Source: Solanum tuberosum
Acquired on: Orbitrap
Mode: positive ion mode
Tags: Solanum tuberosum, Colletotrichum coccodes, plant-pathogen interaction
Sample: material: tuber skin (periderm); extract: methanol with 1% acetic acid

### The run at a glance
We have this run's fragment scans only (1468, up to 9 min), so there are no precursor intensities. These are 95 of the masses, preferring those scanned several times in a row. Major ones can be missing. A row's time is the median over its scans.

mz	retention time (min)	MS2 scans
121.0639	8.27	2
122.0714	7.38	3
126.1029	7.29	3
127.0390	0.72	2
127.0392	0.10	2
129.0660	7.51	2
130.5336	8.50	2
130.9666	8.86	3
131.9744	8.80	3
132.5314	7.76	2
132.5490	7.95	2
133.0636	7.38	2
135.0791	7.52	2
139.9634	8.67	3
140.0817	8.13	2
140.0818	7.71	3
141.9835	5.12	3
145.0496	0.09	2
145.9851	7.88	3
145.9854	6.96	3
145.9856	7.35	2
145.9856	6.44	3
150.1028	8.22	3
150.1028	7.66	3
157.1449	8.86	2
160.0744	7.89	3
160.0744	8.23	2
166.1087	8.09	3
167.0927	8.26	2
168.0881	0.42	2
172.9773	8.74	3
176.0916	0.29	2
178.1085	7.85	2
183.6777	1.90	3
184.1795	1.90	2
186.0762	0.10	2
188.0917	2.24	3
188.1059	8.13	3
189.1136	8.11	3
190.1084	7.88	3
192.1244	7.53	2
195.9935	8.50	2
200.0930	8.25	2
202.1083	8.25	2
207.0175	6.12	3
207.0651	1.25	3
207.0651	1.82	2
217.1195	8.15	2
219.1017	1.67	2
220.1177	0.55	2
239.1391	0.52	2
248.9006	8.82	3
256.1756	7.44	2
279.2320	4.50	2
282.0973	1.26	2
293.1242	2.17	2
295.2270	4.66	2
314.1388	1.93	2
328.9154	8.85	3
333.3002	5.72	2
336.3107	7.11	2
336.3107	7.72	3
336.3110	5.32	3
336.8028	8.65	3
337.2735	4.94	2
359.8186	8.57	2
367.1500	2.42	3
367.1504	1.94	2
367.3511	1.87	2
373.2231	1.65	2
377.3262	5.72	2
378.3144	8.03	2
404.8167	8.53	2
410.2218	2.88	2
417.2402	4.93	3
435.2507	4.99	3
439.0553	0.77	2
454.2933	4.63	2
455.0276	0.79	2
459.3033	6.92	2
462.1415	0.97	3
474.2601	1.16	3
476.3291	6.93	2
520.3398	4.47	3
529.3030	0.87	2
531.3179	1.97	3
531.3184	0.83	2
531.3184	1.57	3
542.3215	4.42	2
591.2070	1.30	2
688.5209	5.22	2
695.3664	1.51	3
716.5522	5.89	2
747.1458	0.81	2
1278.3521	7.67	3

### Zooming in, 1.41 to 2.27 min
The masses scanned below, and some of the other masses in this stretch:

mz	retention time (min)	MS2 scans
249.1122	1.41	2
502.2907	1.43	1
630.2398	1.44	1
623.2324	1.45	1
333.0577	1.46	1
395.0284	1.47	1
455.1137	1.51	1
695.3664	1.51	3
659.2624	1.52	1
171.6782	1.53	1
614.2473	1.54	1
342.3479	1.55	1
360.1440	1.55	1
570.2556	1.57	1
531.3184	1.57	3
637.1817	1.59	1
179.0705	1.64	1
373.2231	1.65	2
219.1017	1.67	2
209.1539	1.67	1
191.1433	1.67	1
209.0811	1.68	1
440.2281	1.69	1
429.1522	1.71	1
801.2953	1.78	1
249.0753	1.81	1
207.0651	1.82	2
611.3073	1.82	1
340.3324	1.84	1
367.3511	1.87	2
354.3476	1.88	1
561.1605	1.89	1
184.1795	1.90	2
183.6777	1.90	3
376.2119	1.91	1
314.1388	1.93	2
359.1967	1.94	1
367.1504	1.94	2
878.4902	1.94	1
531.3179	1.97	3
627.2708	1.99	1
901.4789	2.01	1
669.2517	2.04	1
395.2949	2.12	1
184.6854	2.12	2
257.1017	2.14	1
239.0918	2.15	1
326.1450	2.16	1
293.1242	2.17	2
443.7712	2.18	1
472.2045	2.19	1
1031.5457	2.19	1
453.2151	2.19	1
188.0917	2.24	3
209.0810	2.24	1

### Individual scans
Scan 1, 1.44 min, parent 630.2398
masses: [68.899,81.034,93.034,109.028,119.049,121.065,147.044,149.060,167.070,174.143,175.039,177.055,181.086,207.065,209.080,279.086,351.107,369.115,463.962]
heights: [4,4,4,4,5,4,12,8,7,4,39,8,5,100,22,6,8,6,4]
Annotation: C28H40NO15+; most likely C28H36O15 as [M+NH4]+. No structure assigned. (p = 0.96).
Fragment ions:
93.034 = C6H5O+
109.028 = C6H5O2+
119.049 = C8H7O+
121.065 = C8H9O+
147.044 = C9H7O2+
149.060 = C9H9O2+
167.070 = C9H11O3+
175.039 = C10H7O3+
177.055 = C10H9O3+
181.086 = C10H13O3+
207.065 = C11H11O4+
279.086 = C14H15O6+
351.107 = C17H19O8+
Ranked candidates for C28H36O15 [M+NH4]+:
COc1cc(C=CC(=O)OCC2OC(OC3OC=CC4(O)C(O)CC(C)(OC(C)=O)C34)C(O)C(O)C2O)cc(OC)c1O, p=0.10
not listed, p=0.90

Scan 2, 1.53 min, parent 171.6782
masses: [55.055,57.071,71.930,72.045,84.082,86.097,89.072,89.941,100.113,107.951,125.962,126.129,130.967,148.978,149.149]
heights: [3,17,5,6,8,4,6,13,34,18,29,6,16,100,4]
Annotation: No confident formula. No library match.

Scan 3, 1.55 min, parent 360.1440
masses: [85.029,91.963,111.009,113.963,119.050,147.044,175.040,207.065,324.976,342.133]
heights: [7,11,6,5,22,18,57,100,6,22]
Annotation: C19H22NO6+; most likely C19H21NO6 as [M+H]+. No structure assigned. (p = 0.95). Class: Cinnamic acids and derivatives.
Fragment ions:
85.029 = C4H5O2+
111.009 = C5H3O3+
119.050 = C8H7O+
147.044 = C9H7O2+
175.040 = C10H7O3+
207.065 = C11H11O4+
342.133 = C19H20NO5+ (loss of H2O)
Ranked candidates for C19H21NO6 [M+H]+:
COc1cc(C=CC(=O)NCCc2ccc(O)c(O)c2)cc(OC)c1O, p=0.13
COc1cc(C=CC(=O)NCC(O)c2ccc(O)cc2)cc(OC)c1O (in silico), p=0.04
not listed, p=0.83

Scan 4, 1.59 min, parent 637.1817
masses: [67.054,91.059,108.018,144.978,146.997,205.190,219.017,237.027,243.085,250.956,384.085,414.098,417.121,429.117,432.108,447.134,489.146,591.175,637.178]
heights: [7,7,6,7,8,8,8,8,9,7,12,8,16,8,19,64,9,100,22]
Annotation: Precursor loses CH2O2 to 591.175. Low-mass fragments fit 67.054 C5H7+. No confident formula. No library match.

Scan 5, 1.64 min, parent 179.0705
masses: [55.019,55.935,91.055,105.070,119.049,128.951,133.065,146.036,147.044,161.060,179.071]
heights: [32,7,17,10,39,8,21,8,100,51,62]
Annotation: [M+H]+ of Coniferyl aldehyde (C10H10O3); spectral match. c1(OC)cc(C=CC=O)ccc1O. (Phenols).
Fragment ions:
55.019 = C3H3O+
91.055 = C7H7+ benzyl/tropylium
105.070 = C8H9+ (loss of C2H2O3)
119.049 = C8H7O+ (loss of C2H4O2)
133.065 = C9H9O+ (loss of CH2O2)
147.044 = C9H7O2+ coumaroyl acylium
161.060 = C10H9O2+ (loss of H2O)
179.071 = precursor

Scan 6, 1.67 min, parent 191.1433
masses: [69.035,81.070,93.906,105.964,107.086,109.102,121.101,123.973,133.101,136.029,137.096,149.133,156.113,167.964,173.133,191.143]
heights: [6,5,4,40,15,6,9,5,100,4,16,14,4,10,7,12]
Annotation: The ion is C13H19O+. (p = 1.00).
Fragment ions:
69.035 = C4H5O+
81.070 = C6H9+
107.086 = C8H11+ (loss of C5H8O)
109.102 = C8H13+ (loss of C5H6O)
121.101 = C9H13+ (loss of C4H6O)
133.101 = C10H13+ (loss of C3H6O)
137.096 = C9H13O+ (loss of C4H6)
149.133 = C11H17+ (loss of C2H2O)
173.133 = C13H17+ (loss of H2O)
191.143 = precursor
Ranked candidates:
CC1=CC(=O)CC(C)(C)C1C=CC(C)O as [M+H-H2O]+, p=0.06
4-(2,6,6-Trimethylcyclohexa-1,3-dienyl)but-3-en-2-one, CC(=O)C=CC1=C(C)C=CCC1(C)C as [M+H]+, p=0.05
CC(=O)C=CC1C(C)=CCC(O)C1(C)C as [M+H-H2O]+, p=0.04
Megastigmatrienone, C=CC=CC1C(C)=CC(=O)CC1(C)C as [M+H]+, p=0.03
not listed, p=0.82

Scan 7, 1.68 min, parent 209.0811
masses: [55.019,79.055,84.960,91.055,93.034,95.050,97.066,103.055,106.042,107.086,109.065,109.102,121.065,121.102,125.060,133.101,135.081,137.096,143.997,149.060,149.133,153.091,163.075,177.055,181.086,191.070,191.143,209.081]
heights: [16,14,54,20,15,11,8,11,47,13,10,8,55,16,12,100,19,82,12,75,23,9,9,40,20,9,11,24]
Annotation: The ion is C11H13O4+. (p = 1.00).
Fragment ions:
55.019 = C3H3O+
79.055 = C6H7+
91.055 = C7H7+
93.034 = C6H5O+
95.050 = C6H7O+
97.066 = C6H9O+
103.055 = C8H7+
106.042 = C7H6O+•
107.086 = C8H11+
109.065 = C7H9O+
109.102 = C8H13+ (loss of C3O4)
121.065 = C8H9O+ (loss of C3H4O3)
121.102 = C9H13+ (loss of C2O4)
125.060 = C7H9O2+ (loss of C4H4O2)
135.081 = C9H11O+ (loss of C2H2O3)
137.096 = C9H13O+ (loss of C2O3)
149.060 = C9H9O2+ (loss of C2H4O2)
153.091 = C9H13O2+ (loss of C2O2)
163.075 = C10H11O2+ (loss of CH2O2)
177.055 = C10H9O3+ (loss of CH4O)
181.086 = C10H13O3+ (loss of CO)
191.070 = C11H11O3+ (loss of H2O)
209.081 = precursor

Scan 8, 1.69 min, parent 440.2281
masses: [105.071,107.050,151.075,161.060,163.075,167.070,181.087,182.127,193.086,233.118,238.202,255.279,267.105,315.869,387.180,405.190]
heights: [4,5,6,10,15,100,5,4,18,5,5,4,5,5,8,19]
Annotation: [M+NH4]+ of C22H30O8; best candidate, uncertain: 5,5'-Dimethoxysecoisolariciresinol, COc1cc(CC(CO)C(CO)Cc2cc(OC)c(O)c(OC)c2)cc(OC)c1O. (p = 0.51). Class: Dibenzylbutane lignans.
Fragment ions:
105.071 = C8H9+
107.050 = C7H7O+
151.075 = C9H11O2+
161.060 = C10H9O2+
163.075 = C10H11O2+
167.070 = C9H11O3+
181.087 = C10H13O3+
193.086 = C11H13O3+
233.118 = C14H17O3+
387.180 = C22H27O6+ (loss of 2 H2O + NH3)
405.190 = C22H29O7+ (loss of H2O + NH3)
Ranked candidates for C22H30O8 [M+NH4]+:
5,5'-Dimethoxysecoisolariciresinol, COc1cc(CC(CO)C(CO)Cc2cc(OC)c(O)c(OC)c2)cc(OC)c1O, p=0.51
not listed, p=0.49

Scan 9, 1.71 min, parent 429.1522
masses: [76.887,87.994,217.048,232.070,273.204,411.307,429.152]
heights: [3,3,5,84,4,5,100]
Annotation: C21H26NaO8+; most likely C21H26O8 as [M+Na]+. No structure assigned. (p = 0.96).
Fragment ions:
217.048 = C10H10NaO4+
232.070 = C11H13NaO4+•
429.152 = precursor
Ranked candidates for C21H26O8 [M+Na]+:
COc1cc(C(O)C(CO)Oc2c(OC)cc(C=CCO)cc2OC)ccc1O, p=0.45
COc1ccc(C(O)C(CO)Oc2c(OC)cc(C=CCO)cc2OC)cc1O, p=0.03
not listed, p=0.52

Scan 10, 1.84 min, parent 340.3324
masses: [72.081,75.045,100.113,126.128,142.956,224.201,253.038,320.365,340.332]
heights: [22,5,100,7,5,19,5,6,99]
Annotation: Tentative formulas, best first: C20H42N3O+ 0.83. The first would be C20H41N3O as [M+H]+. Under C20H42N3O+: assigned product ions: 224.201 C14H26NO+, 126.128 C8H16N+, 100.113 C6H14N+, 72.081 C4H10N+. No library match.

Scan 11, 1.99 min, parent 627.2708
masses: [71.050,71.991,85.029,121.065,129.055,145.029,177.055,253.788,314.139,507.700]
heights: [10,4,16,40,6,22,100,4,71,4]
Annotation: The ion is C36H39N2O8+. (p = 1.00). Class: Phenols.
Fragment ions:
71.050 = C4H7O+
85.029 = C4H5O2+
121.065 = C8H9O+
129.055 = C6H9O3+
145.029 = C9H5O2+
177.055 = C10H9O3+
314.139 = C18H20NO4+

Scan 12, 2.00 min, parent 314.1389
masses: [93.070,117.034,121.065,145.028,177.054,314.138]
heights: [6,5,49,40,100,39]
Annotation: [M+H]+ of feruloyltyramine (C18H19NO4); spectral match. COc1cc(C=CC(=O)NCCc2ccc(O)cc2)ccc1O. Class: Benzenoids > Phenols.
Fragment ions:
93.070 = C7H9+
117.034 = C8H5O+
121.065 = C8H9O+
145.028 = C9H5O2+
177.054 = C10H9O3+ feruloyl acylium
314.138 = precursor

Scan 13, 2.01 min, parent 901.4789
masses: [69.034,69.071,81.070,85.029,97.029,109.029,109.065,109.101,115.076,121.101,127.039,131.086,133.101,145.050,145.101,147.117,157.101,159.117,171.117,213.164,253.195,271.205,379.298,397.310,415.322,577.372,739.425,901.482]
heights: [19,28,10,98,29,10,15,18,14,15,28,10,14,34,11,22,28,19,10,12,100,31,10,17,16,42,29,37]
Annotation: The ion is C45H73O18+. (p = 0.99). Class: Steroids and steroid derivatives.
Fragment ions:
69.034 = C4H5O+
69.071 = C5H9+
81.070 = C6H9+
85.029 = C4H5O2+
97.029 = C5H5O2+
109.029 = C6H5O2+
109.065 = C7H9O+
109.101 = C8H13+
115.076 = C6H11O2+
121.101 = C9H13+
127.039 = C6H7O3+
131.086 = C10H11+
133.101 = C10H13+
145.050 = C6H9O4+
145.101 = C11H13+
147.117 = C11H15+
157.101 = C12H13+
159.117 = C12H15+
171.117 = C13H15+
213.164 = C16H21+
253.195 = C19H25+
271.205 = C19H27O+
397.310 = C27H41O2+
415.322 = C27H43O3+
577.372 = C33H53O8+
739.425 = C39H63O13+
901.482 = precursor

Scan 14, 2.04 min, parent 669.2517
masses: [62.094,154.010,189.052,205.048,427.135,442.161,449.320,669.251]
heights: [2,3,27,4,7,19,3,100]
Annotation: C33H42NaO13+; most likely C33H42O13 as [M+Na]+. No structure assigned. (p = 0.97). Class: Furanoid lignans.
Fragment ions:
189.052 = C9H10NaO3+
205.048 = C9H10NaO4+
427.135 = C21H24NaO8+
669.251 = precursor
Ranked candidates for C33H42O13 [M+Na]+:
COc1cc(CC2COC(c3cc(OC)c(OC(CO)C(O)c4cc(OC)c(O)c(OC)c4)c(OC)c3)C2CO)cc(OC)c1O (in silico), p=0.13
not listed, p=0.87

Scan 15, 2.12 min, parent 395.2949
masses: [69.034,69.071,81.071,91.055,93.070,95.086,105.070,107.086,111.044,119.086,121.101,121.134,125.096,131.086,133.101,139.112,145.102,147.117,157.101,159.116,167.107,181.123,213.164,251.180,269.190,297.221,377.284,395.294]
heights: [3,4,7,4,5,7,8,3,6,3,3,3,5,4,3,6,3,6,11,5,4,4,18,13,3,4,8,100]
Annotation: The ion is C27H39O2+. (p = 0.99).
Fragment ions:
69.034 = C4H5O+
69.071 = C5H9+
81.071 = C6H9+
91.055 = C7H7+
93.070 = C7H9+
95.086 = C7H11+
105.070 = C8H9+
107.086 = C8H11+
111.044 = C6H7O2+
119.086 = C9H11+
121.101 = C9H13+
125.096 = C8H13O+
131.086 = C10H11+
133.101 = C10H13+
139.112 = C9H15O+
145.102 = C11H13+
147.117 = C11H15+
157.101 = C12H13+
167.107 = C10H15O2+
181.123 = C11H17O2+
213.164 = C16H21+
251.180 = C19H23+
269.190 = C19H25O+
297.221 = C21H29O+ (loss of C6H10O)
377.284 = C27H37O+ (loss of H2O)
395.294 = precursor

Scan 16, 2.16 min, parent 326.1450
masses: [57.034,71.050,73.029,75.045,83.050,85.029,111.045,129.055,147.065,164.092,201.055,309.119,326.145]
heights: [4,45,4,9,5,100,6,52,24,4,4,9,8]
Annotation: Best ion formula, uncertain: C12H24NO9+. (p = 0.76).
Fragment ions:
57.034 = C3H5O+
71.050 = C4H7O+
75.045 = C3H7O2+
83.050 = C5H7O+
85.029 = C4H5O2+
111.045 = C6H7O2+
129.055 = C6H9O3+
147.065 = C6H11O4+
164.092 = C6H14NO4+
309.119 = C12H21O9+ (loss of NH3)
326.145 = precursor

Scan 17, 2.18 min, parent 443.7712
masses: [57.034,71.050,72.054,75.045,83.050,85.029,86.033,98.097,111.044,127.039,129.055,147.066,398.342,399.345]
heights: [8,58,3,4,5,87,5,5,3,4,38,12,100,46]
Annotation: Low-mass fragments fit 129.055 C6H9O3+, 85.029 C4H5O2+, 71.050 C4H7O+, 57.034 C3H5O+. No confident formula. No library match.

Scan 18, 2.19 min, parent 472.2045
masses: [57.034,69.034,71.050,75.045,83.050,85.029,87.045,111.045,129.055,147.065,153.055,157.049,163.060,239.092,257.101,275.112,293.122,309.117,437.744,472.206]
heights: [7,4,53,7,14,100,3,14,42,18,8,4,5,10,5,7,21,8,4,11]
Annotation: The ion is C18H34NO13+. (p = 0.94). Class: Organooxygen compounds.
Fragment ions:
57.034 = C3H5O+
71.050 = C4H7O+
75.045 = C3H7O2+
83.050 = C5H7O+
85.029 = C4H5O2+
111.045 = C6H7O2+
129.055 = C6H9O3+
147.065 = C6H11O4+
153.055 = C8H9O3+
163.060 = C6H11O5+
239.092 = C12H15O5+
257.101 = C12H17O6+
275.112 = C12H19O7+
293.122 = C12H21O8+
309.117 = C12H21O9+
472.206 = precursor

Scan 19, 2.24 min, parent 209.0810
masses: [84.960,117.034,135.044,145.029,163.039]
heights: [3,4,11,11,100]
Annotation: Ethyl caffeate, C11H12O4, [M+H]+, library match (level 2). SMILES CCOC(=O)C=Cc1ccc(O)c(O)c1. (Phenylpropanoids and polyketides / Cinnamic acids and derivatives).
Fragment ions:
117.034 = C8H5O+ (loss of C3H8O3)
135.044 = C8H7O2+ (loss of C3H6O2)
145.029 = C9H5O2+
163.039 = C9H7O3+ caffeoyl acylium

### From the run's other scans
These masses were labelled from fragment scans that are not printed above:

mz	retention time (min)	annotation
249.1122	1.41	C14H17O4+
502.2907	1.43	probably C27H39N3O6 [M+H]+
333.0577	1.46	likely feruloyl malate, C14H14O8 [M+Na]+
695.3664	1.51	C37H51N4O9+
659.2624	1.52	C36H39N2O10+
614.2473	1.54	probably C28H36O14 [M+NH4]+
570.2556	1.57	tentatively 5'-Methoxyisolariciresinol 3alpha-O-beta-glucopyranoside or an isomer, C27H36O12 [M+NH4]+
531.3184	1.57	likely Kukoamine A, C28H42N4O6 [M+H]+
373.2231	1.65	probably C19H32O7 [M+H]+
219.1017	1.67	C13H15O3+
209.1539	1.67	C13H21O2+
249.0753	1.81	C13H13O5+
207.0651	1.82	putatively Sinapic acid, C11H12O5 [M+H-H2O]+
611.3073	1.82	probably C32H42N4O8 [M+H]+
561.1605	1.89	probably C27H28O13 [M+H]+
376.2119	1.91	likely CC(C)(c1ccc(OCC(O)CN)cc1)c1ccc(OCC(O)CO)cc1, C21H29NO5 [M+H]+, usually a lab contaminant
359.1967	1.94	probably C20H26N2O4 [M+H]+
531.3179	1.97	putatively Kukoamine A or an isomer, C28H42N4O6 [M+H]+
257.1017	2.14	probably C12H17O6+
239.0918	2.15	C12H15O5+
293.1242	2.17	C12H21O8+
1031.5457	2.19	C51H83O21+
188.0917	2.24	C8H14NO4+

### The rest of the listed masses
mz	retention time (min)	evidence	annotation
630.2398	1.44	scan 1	probably C28H36O15 [M+NH4]+
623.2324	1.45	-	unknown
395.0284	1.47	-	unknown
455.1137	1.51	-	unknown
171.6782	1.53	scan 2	unknown
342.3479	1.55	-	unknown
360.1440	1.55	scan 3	probably C19H21NO6 [M+H]+
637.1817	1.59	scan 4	unknown
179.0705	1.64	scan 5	putatively Coniferyl aldehyde, C10H10O3 [M+H]+
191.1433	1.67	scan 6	C13H19O+
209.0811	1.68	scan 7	C11H13O4+
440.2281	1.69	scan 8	tentatively 5,5'-Dimethoxysecoisolariciresinol, C22H30O8 [M+NH4]+
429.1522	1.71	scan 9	probably C21H26O8 [M+Na]+
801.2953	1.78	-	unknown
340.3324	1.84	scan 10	unknown
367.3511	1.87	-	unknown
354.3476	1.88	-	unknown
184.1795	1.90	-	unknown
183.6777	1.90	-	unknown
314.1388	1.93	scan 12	putatively feruloyltyramine, C18H19NO4 [M+H]+
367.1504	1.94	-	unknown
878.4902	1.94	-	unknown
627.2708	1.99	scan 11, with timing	probably [2M+H]+ of the molecule that gives 314.1388 (putatively feruloyltyramine)
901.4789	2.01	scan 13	C45H73O18+
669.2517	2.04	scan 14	probably C33H42O13 [M+Na]+
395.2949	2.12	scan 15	C27H39O2+
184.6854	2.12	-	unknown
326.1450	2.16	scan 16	tentatively C12H24NO9+
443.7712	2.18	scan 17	unknown
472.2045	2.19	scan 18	C18H34NO13+
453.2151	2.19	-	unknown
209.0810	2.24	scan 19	putatively Ethyl caffeate, C11H12O4 [M+H]+

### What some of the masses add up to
- At 1.93 min, 2 masses probably come from one molecule, putatively feruloyltyramine (C18H19NO4): 314.1388 [M+H]+ and 627.2708 [2M+H]+.